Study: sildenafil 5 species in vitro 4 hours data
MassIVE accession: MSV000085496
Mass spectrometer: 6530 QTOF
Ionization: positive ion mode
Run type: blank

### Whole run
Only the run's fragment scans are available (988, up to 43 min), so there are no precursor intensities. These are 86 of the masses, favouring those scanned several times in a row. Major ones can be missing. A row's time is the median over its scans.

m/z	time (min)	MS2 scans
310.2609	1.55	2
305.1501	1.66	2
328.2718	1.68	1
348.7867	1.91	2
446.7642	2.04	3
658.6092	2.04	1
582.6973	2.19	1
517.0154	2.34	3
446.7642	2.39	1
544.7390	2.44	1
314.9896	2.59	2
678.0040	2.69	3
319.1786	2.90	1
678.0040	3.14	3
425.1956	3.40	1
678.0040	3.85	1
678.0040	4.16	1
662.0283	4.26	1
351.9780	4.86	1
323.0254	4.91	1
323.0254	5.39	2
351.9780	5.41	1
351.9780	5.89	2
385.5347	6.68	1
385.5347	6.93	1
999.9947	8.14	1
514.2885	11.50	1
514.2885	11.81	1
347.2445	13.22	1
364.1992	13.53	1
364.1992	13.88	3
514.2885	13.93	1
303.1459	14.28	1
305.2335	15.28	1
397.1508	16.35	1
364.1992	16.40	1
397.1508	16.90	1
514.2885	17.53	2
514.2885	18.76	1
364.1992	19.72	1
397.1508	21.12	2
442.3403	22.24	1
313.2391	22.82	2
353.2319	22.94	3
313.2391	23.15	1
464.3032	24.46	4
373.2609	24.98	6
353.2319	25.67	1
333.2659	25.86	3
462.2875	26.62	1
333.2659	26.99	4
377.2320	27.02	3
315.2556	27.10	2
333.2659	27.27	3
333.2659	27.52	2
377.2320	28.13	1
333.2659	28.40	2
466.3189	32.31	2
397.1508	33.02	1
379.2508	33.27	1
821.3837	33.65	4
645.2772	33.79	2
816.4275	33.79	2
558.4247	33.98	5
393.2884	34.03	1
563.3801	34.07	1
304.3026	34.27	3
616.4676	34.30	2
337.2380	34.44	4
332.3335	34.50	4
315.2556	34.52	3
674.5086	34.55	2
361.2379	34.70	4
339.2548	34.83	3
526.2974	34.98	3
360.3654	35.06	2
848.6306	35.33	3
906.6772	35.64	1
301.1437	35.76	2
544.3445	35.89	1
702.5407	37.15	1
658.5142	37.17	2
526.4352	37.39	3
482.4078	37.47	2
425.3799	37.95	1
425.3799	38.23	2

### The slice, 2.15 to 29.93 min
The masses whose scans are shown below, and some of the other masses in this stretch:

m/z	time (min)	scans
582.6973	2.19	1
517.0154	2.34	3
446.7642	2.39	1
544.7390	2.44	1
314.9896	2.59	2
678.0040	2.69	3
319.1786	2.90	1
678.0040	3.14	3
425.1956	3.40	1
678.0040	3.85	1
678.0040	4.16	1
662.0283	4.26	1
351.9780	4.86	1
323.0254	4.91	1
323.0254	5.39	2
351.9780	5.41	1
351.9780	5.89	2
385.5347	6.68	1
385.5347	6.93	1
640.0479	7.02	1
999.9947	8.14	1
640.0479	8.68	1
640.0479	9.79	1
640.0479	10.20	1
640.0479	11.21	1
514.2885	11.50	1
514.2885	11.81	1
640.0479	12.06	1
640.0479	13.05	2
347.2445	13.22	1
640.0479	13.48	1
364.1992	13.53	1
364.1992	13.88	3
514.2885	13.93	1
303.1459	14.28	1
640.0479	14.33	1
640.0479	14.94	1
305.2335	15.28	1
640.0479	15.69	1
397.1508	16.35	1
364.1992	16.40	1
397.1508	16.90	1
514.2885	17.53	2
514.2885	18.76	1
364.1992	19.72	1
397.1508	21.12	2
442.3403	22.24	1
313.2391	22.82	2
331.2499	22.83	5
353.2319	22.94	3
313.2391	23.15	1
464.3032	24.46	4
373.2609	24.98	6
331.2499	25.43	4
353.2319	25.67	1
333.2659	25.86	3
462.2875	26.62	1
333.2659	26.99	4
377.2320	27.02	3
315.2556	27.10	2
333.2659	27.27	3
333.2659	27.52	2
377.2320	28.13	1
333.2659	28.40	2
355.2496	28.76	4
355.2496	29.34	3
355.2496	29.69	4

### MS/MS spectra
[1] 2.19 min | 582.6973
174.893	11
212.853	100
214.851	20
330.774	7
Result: Likely inorganic or metal-containing ion.

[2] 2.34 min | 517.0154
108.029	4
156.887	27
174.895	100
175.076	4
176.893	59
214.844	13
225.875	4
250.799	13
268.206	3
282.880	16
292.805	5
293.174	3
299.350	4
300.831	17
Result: Likely inorganic or metal-containing ion.

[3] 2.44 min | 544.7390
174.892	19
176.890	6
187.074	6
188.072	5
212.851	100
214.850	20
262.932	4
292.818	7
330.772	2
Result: Likely inorganic or metal-containing ion.

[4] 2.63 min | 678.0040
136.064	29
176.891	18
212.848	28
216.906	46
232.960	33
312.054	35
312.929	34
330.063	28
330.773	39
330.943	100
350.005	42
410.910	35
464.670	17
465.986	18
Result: Ion formula probably C15H24KN5O17P3+.

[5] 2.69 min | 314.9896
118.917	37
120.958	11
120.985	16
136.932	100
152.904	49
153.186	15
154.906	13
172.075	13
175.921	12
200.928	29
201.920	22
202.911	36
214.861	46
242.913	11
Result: Likely inorganic or metal-containing ion.

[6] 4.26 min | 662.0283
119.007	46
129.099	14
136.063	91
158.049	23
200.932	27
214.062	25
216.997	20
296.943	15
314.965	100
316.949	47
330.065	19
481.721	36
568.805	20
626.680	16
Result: Ion formula probably C15H24N5NaO17P3+.
Assigned peaks: 296.943 C4H3N4O8P2+
Ranked candidates for C15H24N5O17P3 [M+Na]+: ADP-ribose 2'-phosphate, Nc1ncnc2c1ncn2C1OC(COP(=O)(O)OP(=O)(O)OC2OC(CO)C(O)C2O)C(O)C1OP(=O)(O)O, p=15%; ADP-ribose 1''-phosphate, Nc1ncnc2c1ncn2C1OC(COP(=O)(O)OP(=O)(O)OCC2OC(OP(=O)(O)O)C(O)C2O)C(O)C1O, p=10%; Nc1ncnc2c1ncn2C1OC(COP(=O)(O)OP(=O)(O)OCC2OC(O)C(O)C2O)C(O)C1OP(=O)(O)O, p=7%; Nc1ncnc2c1ncn2C1OC(COP(=O)(O)OP(=O)(O)OP(=O)(O)OCC2OC(O)C(O)C2O)C(O)C1O, p=4%; Nc1ncnc2c1ncn2C1OC(COP(=O)(O)OP(=O)(O)O)C(O)C1OP(=O)(O)OCC1OC(O)C(O)C1O, p=4%; other, p=60%

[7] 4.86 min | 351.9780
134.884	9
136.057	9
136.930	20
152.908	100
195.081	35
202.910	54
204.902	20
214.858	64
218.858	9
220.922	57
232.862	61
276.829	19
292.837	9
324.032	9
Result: Likely inorganic or metal-containing ion.

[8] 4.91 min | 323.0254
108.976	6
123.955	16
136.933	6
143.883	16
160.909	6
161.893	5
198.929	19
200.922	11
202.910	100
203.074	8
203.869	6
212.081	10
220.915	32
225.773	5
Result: Likely inorganic or metal-containing ion.

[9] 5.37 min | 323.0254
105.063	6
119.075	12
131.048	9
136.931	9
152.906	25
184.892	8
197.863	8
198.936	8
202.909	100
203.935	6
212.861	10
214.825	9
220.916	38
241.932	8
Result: Likely inorganic or metal-containing ion.

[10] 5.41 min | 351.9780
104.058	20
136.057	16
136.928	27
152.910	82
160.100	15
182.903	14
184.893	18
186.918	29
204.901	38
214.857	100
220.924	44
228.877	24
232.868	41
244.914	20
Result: Likely inorganic or metal-containing ion.

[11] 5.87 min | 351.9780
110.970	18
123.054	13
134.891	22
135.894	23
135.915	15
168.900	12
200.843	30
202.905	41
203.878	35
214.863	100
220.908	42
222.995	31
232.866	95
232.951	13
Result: Likely inorganic or metal-containing ion.

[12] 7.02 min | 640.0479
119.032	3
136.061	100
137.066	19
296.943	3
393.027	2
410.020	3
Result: Tentatively Nc1ncnc2c1ncn2C1OC(COP(=O)(O)OP(=O)(O)OCC(O)C(O)C(O)C=O)C(O)C1OP(=O)(O)O or a related isomer (C15H24N5O17P3, [M+H]+).
Assigned peaks: 136.061 C4H10NO4+
Ranked candidates for C15H24N5O17P3 [M+H]+: Nc1ncnc2c1ncn2C1OC(COP(=O)(O)OP(=O)(O)OCC(O)C(O)C(O)C=O)C(O)C1OP(=O)(O)O, p=7%; Nc1ncnc2c1ncn2C1OC(COP(=O)(O)OP(=O)(O)OCC2OC(O)C(O)C2O)C(O)C1OP(=O)(O)O, p=5%; ADP-ribose 2'-phosphate, Nc1ncnc2c1ncn2C1OC(COP(=O)(O)OP(=O)(O)OC2OC(CO)C(O)C2O)C(O)C1OP(=O)(O)O, p=3%; other, p=85%

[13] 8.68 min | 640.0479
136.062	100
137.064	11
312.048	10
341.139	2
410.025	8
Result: Tentatively Nc1ncnc2c1ncn2C1OC(COP(=O)(O)OP(=O)(O)OCC(O)C(O)C(O)C=O)C(O)C1OP(=O)(O)O or a related isomer (C15H24N5O17P3, [M+H]+). Class: Purine nucleotides.
Ranked candidates for C15H24N5O17P3 [M+H]+: Nc1ncnc2c1ncn2C1OC(COP(=O)(O)OP(=O)(O)OCC(O)C(O)C(O)C=O)C(O)C1OP(=O)(O)O, p=7%; Nc1ncnc2c1ncn2C1OC(COP(=O)(O)OP(=O)(O)OCC2OC(O)C(O)C2O)C(O)C1OP(=O)(O)O, p=5%; ADP-ribose 2'-phosphate, Nc1ncnc2c1ncn2C1OC(COP(=O)(O)OP(=O)(O)OC2OC(CO)C(O)C2O)C(O)C1OP(=O)(O)O, p=3%; other, p=85%

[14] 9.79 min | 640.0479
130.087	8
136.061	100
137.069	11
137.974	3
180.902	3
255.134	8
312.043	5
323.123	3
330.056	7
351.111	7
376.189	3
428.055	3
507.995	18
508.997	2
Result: Ion formula probably C15H25N5O17P3+. This scan alone may not settle the call.
Assigned peaks: 130.087 C6H12NO2+; 136.061 C4H10NO4+; 312.043 C6H10N5O10+; 330.056 C4H17N3O12P+
Ranked candidates for C15H24N5O17P3 [M+H]+: Nc1ncnc2c1ncn2C1OC(COP(=O)(O)OP(=O)(O)OCC(O)C(O)C(O)C=O)C(O)C1OP(=O)(O)O, p=24%; ADP-ribose 2'-phosphate, Nc1ncnc2c1ncn2C1OC(COP(=O)(O)OP(=O)(O)OC2OC(CO)C(O)C2O)C(O)C1OP(=O)(O)O, p=6%; Nc1ncnc2c1ncn2C1OC(COP(=O)(O)OP(=O)(O)OCC2OC(O)C(O)C2O)C(O)C1OP(=O)(O)O, p=6%; other, p=64%

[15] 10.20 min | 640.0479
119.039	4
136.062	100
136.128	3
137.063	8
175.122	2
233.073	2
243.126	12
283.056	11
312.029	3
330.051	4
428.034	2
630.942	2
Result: Ion formula probably C15H25N5O17P3+. This scan alone may not settle the call.
Assigned peaks: 136.062 C5H6N5+

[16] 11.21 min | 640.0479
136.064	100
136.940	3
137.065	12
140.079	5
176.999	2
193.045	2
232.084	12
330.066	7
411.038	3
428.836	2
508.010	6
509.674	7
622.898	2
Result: Tentatively Nc1ncnc2c1ncn2C1OC(COP(=O)(O)OP(=O)(O)OCC(O)C(O)C(O)C=O)C(O)C1OP(=O)(O)O or a related isomer (C15H24N5O17P3, [M+H]+).
Assigned peaks: 232.084 C10H10N5O2+
Ranked candidates for C15H24N5O17P3 [M+H]+: Nc1ncnc2c1ncn2C1OC(COP(=O)(O)OP(=O)(O)OCC(O)C(O)C(O)C=O)C(O)C1OP(=O)(O)O, p=6%; Nc1ncnc2c1ncn2C1OC(COP(=O)(O)OP(=O)(O)OCC2OC(O)C(O)C2O)C(O)C1OP(=O)(O)O, p=5%; ADP-ribose 2'-phosphate, Nc1ncnc2c1ncn2C1OC(COP(=O)(O)OP(=O)(O)OC2OC(CO)C(O)C2O)C(O)C1OP(=O)(O)O, p=3%; other, p=86%

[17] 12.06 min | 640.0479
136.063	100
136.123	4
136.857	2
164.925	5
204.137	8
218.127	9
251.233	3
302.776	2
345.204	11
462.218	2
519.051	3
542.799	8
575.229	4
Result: Tentatively Nc1ncnc2c1ncn2C1OC(COP(=O)(O)OP(=O)(O)OCC(O)C(O)C(O)C=O)C(O)C1OP(=O)(O)O or a related isomer (C15H24N5O17P3, [M+H]+). This scan alone may not settle the call.
Ranked candidates for C15H24N5O17P3 [M+H]+: Nc1ncnc2c1ncn2C1OC(COP(=O)(O)OP(=O)(O)OCC(O)C(O)C(O)C=O)C(O)C1OP(=O)(O)O, p=11%; Nc1ncnc2c1ncn2C1OC(COP(=O)(O)OP(=O)(O)OCC2OC(O)C(O)C2O)C(O)C1OP(=O)(O)O, p=4%; ADP-ribose 2'-phosphate, Nc1ncnc2c1ncn2C1OC(COP(=O)(O)OP(=O)(O)OC2OC(CO)C(O)C2O)C(O)C1OP(=O)(O)O, p=3%; other, p=82%

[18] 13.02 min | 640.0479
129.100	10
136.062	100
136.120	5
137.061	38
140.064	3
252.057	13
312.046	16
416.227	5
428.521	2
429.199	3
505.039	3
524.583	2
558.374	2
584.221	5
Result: Ion formula probably C15H25N5O17P3+.
Assigned peaks: 136.062 C5H6N5+; 137.061 C8H9O2+
Ranked candidates for C15H24N5O17P3 [M+H]+: ADP-ribose 2'-phosphate, Nc1ncnc2c1ncn2C1OC(COP(=O)(O)OP(=O)(O)OC2OC(CO)C(O)C2O)C(O)C1OP(=O)(O)O, p=5%; ADP-ribose 1''-phosphate, Nc1ncnc2c1ncn2C1OC(COP(=O)(O)OP(=O)(O)OCC2OC(OP(=O)(O)O)C(O)C2O)C(O)C1O, p=4%; Nc1ncnc2c1ncn2C1OC(COP(=O)(O)OP(=O)(O)OCC2OC(O)C(O)C2O)C(O)C1OP(=O)(O)O, p=3%; other, p=88%

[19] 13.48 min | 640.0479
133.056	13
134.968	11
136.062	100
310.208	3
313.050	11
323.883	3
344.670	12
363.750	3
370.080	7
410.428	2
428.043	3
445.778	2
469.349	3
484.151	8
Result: Likely formula C15H24N5O17P3 ([M+H]+, ion C15H25N5O17P3+). Class: Purine nucleotides.
Assigned peaks: 136.062 C5H6N5+
Ranked candidates for C15H24N5O17P3 [M+H]+: ADP-ribose 2'-phosphate, Nc1ncnc2c1ncn2C1OC(COP(=O)(O)OP(=O)(O)OC2OC(CO)C(O)C2O)C(O)C1OP(=O)(O)O, p=6%; ADP-ribose 1''-phosphate, Nc1ncnc2c1ncn2C1OC(COP(=O)(O)OP(=O)(O)OCC2OC(OP(=O)(O)O)C(O)C2O)C(O)C1O, p=4%; Nc1ncnc2c1ncn2C1OC(COP(=O)(O)OP(=O)(O)OCC(O)C(O)C(O)C=O)C(O)C1OP(=O)(O)O, p=4%; Nc1ncnc2c1ncn2C1OC(COP(=O)(O)OP(=O)(O)OCC2OC(O)C(O)C2O)C(O)C1OP(=O)(O)O, p=3%; other, p=83%

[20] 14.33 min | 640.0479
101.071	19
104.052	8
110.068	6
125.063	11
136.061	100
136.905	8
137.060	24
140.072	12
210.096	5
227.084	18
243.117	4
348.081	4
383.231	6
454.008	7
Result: Ion formula probably C15H25N5O17P3+.
Assigned peaks: 101.071 C4H9N2O+; 140.072 C7H10NO2+
Ranked candidates for C15H24N5O17P3 [M+H]+: ADP-ribose 1''-phosphate, Nc1ncnc2c1ncn2C1OC(COP(=O)(O)OP(=O)(O)OCC2OC(OP(=O)(O)O)C(O)C2O)C(O)C1O, p=6%; ADP-ribose 2'-phosphate, Nc1ncnc2c1ncn2C1OC(COP(=O)(O)OP(=O)(O)OC2OC(CO)C(O)C2O)C(O)C1OP(=O)(O)O, p=4%; other, p=90%

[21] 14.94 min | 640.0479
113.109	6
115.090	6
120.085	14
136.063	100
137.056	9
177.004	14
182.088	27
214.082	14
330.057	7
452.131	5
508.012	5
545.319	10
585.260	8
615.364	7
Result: Likely formula C15H24N5O17P3 ([M+H]+, ion C15H25N5O17P3+).
Assigned peaks: 137.056 C3H9N2O4+; 177.004 C5H5O7+; 214.082 C8H12N3O4+
Ranked candidates for C15H24N5O17P3 [M+H]+: Nc1ncnc2c1ncn2C1OC(COP(=O)(O)OP(=O)(O)OCC(O)C(O)C(O)C=O)C(O)C1OP(=O)(O)O, p=19%; ADP-ribose 2'-phosphate, Nc1ncnc2c1ncn2C1OC(COP(=O)(O)OP(=O)(O)OC2OC(CO)C(O)C2O)C(O)C1OP(=O)(O)O, p=4%; ADP-ribose 1''-phosphate, Nc1ncnc2c1ncn2C1OC(COP(=O)(O)OP(=O)(O)OCC2OC(OP(=O)(O)O)C(O)C2O)C(O)C1O, p=4%; other, p=73%

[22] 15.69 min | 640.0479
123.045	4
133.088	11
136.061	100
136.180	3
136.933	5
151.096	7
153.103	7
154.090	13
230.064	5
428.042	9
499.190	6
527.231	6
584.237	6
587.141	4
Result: Ion formula probably C15H25N5O17P3+.
Assigned peaks: 123.045 C7H7O2+; 136.061 C4H10NO4+; 153.103 C8H13N2O+; 230.064 C4H12N3O8+
Ranked candidates for C15H24N5O17P3 [M+H]+: ADP-ribose 2'-phosphate, Nc1ncnc2c1ncn2C1OC(COP(=O)(O)OP(=O)(O)OC2OC(CO)C(O)C2O)C(O)C1OP(=O)(O)O, p=13%; Nc1ncnc2c1ncn2C1OC(COP(=O)(O)OP(=O)(O)OCC2OC(O)C(O)C2O)C(O)C1OP(=O)(O)O, p=8%; ADP-ribose 1''-phosphate, Nc1ncnc2c1ncn2C1OC(COP(=O)(O)OP(=O)(O)OCC2OC(OP(=O)(O)O)C(O)C2O)C(O)C1O, p=7%; Nc1ncnc2c1ncn2C1OC(COP(=O)(O)OP(=O)(O)OCC(O)C(O)C(O)C=O)C(O)C1OP(=O)(O)O, p=5%; other, p=67%

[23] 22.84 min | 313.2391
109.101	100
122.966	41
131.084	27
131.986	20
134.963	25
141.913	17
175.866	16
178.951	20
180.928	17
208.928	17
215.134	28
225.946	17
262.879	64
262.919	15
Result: Ion formula probably C18H33O4+. This scan alone may not settle the call. Much of the strong signal is not assigned to this ion.

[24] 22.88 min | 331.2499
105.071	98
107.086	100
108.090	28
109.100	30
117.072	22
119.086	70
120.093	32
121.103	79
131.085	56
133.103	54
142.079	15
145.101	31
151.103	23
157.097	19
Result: Ion formula probably C18H35O5+. This ion alone may not settle the call.
Assigned peaks: 105.071 C8H9+; 107.086 C8H11+; 119.086 C9H11+; 131.085 C10H11+; 142.079 C11H10+•; 145.101 C11H13+

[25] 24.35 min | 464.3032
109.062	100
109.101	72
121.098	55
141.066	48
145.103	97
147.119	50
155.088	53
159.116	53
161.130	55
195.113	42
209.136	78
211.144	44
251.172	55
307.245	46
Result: Ion formula probably C26H42NO6+. This scan alone may not settle the call. Much of the strong signal is not assigned to this ion.

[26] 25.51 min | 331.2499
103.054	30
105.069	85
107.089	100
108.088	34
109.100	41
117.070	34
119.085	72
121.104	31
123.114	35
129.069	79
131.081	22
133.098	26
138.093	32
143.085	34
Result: Ion formula probably C18H35O5+. This scan alone may not settle the call. Much of the strong signal is not assigned to this ion.

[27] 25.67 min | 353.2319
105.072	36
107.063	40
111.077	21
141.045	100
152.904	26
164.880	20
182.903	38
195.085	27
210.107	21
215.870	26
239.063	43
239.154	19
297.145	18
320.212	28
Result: Ion formula probably C18H34NaO5+. This ion alone may not settle the call. Much of the strong signal is not assigned to this ion.

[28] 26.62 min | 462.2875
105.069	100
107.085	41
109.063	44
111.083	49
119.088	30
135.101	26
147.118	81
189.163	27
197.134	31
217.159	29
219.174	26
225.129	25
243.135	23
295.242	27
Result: Ion formula probably C26H40NO6+.

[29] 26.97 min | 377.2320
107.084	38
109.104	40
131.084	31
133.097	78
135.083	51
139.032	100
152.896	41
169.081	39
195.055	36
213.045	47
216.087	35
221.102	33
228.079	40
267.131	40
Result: Ion formula probably C20H34NaO5+. This ion alone may not settle the call. Much of the strong signal is not assigned to this ion.

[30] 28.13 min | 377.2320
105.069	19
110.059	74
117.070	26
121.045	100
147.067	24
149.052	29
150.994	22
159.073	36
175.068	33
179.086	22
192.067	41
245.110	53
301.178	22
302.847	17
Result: Ion formula probably C20H34NaO5+. This ion alone may not settle the call. Much of the strong signal is not assigned to this ion.

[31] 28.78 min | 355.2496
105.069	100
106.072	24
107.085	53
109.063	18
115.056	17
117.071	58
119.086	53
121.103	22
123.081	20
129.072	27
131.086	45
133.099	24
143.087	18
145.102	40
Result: Ion formula C20H35O5+; adduct and structure open.

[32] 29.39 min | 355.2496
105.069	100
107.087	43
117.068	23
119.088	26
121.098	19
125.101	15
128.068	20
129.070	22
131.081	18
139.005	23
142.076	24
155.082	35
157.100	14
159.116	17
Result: Ion formula probably C20H35O5+.

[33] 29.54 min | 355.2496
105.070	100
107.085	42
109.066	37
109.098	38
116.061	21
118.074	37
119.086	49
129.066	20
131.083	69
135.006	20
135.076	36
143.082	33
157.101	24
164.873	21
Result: Ion formula probably C20H35O5+. Much of the strong signal is not assigned to this ion.

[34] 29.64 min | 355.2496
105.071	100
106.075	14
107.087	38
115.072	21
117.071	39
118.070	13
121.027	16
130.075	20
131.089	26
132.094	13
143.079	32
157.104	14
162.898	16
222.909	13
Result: Ion formula probably C20H35O5+. This scan alone may not settle the call. Much of the strong signal is not assigned to this ion.

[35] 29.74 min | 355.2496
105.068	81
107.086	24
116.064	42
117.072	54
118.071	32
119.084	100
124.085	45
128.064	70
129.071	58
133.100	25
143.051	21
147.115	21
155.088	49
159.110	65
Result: Ion formula probably C20H35O5+. Much of the strong signal is not assigned to this ion.

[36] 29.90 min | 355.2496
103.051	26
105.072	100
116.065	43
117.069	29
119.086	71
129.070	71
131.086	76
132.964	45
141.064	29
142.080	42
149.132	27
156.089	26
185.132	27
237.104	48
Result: Ion formula probably C20H35O5+. This scan alone may not settle the call. Much of the strong signal is not assigned to this ion.

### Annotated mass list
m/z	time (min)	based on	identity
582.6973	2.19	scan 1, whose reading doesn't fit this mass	no label
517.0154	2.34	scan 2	probably an inorganic or metal-containing ion
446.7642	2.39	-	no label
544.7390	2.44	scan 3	probably an inorganic or metal-containing ion
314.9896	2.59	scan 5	probably an inorganic or metal-containing ion
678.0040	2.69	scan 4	tentatively C15H24KN5O17P3+
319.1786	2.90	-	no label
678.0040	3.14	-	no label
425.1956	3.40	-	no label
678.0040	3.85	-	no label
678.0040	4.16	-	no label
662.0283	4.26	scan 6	tentatively C15H24N5NaO17P3+
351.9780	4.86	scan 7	probably an inorganic or metal-containing ion
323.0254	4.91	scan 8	probably an inorganic or metal-containing ion
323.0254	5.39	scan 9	probably an inorganic or metal-containing ion
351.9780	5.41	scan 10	probably an inorganic or metal-containing ion
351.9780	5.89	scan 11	probably an inorganic or metal-containing ion
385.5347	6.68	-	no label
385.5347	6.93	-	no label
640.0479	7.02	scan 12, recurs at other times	tentatively Nc1ncnc2c1ncn2C1OC(COP(=O)(O)OP(=O)(O)OCC(O)C(O)C(O)C=O)C(O)C1OP(=O)(O)O or an isomer, C15H24N5O17P3 [M+H]+ (perhaps background, or a peak's tail)
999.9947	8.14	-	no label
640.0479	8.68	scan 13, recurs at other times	tentatively Nc1ncnc2c1ncn2C1OC(COP(=O)(O)OP(=O)(O)OCC(O)C(O)C(O)C=O)C(O)C1OP(=O)(O)O or an isomer, C15H24N5O17P3 [M+H]+ (perhaps background, or a peak's tail)
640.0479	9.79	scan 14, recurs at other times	tentatively C15H25N5O17P3+ (perhaps background, or a peak's tail)
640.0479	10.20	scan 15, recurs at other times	tentatively C15H25N5O17P3+ (perhaps background, or a peak's tail)
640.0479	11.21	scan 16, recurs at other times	tentatively Nc1ncnc2c1ncn2C1OC(COP(=O)(O)OP(=O)(O)OCC(O)C(O)C(O)C=O)C(O)C1OP(=O)(O)O or an isomer, C15H24N5O17P3 [M+H]+ (perhaps background, or a peak's tail)
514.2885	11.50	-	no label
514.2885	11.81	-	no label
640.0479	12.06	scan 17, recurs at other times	tentatively Nc1ncnc2c1ncn2C1OC(COP(=O)(O)OP(=O)(O)OCC(O)C(O)C(O)C=O)C(O)C1OP(=O)(O)O or an isomer, C15H24N5O17P3 [M+H]+ (perhaps background, or a peak's tail)
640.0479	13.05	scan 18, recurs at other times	tentatively C15H25N5O17P3+ (perhaps background, or a peak's tail)
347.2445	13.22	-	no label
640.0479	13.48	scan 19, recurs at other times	probably C15H24N5O17P3 [M+H]+ (perhaps background, or a peak's tail)
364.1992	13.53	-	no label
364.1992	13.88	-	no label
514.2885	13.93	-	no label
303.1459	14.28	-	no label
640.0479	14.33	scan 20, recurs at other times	tentatively C15H25N5O17P3+ (perhaps background, or a peak's tail)
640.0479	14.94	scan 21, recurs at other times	probably C15H24N5O17P3 [M+H]+ (perhaps background, or a peak's tail)
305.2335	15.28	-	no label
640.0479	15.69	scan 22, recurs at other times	tentatively C15H25N5O17P3+ (perhaps background, or a peak's tail)
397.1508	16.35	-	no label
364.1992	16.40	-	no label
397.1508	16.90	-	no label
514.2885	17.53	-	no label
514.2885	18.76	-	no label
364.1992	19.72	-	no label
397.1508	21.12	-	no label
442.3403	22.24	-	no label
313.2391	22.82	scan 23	tentatively C18H33O4+ (the spectrum may be mixed)
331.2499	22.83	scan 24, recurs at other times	tentatively C18H35O5+ (perhaps background, or a peak's tail)
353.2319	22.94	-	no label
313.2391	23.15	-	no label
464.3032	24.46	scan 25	tentatively C26H42NO6+ (the spectrum may be mixed)
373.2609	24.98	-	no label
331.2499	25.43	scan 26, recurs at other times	tentatively C18H35O5+ (the spectrum may be mixed) (perhaps background, or a peak's tail)
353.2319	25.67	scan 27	tentatively C18H34NaO5+ (the spectrum may be mixed)
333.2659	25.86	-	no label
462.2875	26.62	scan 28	tentatively C26H40NO6+
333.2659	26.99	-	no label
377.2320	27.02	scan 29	tentatively C20H34NaO5+ (the spectrum may be mixed)
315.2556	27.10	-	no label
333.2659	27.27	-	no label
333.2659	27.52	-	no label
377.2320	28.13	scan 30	tentatively C20H34NaO5+ (the spectrum may be mixed)
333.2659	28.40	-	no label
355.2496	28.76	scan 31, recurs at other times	probably C20H35O5+ (perhaps background, or a peak's tail)
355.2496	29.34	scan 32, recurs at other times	tentatively C20H35O5+ (perhaps background, or a peak's tail)
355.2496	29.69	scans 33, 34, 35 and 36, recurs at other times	tentatively C20H35O5+ (the spectrum may be mixed) (perhaps background, or a peak's tail)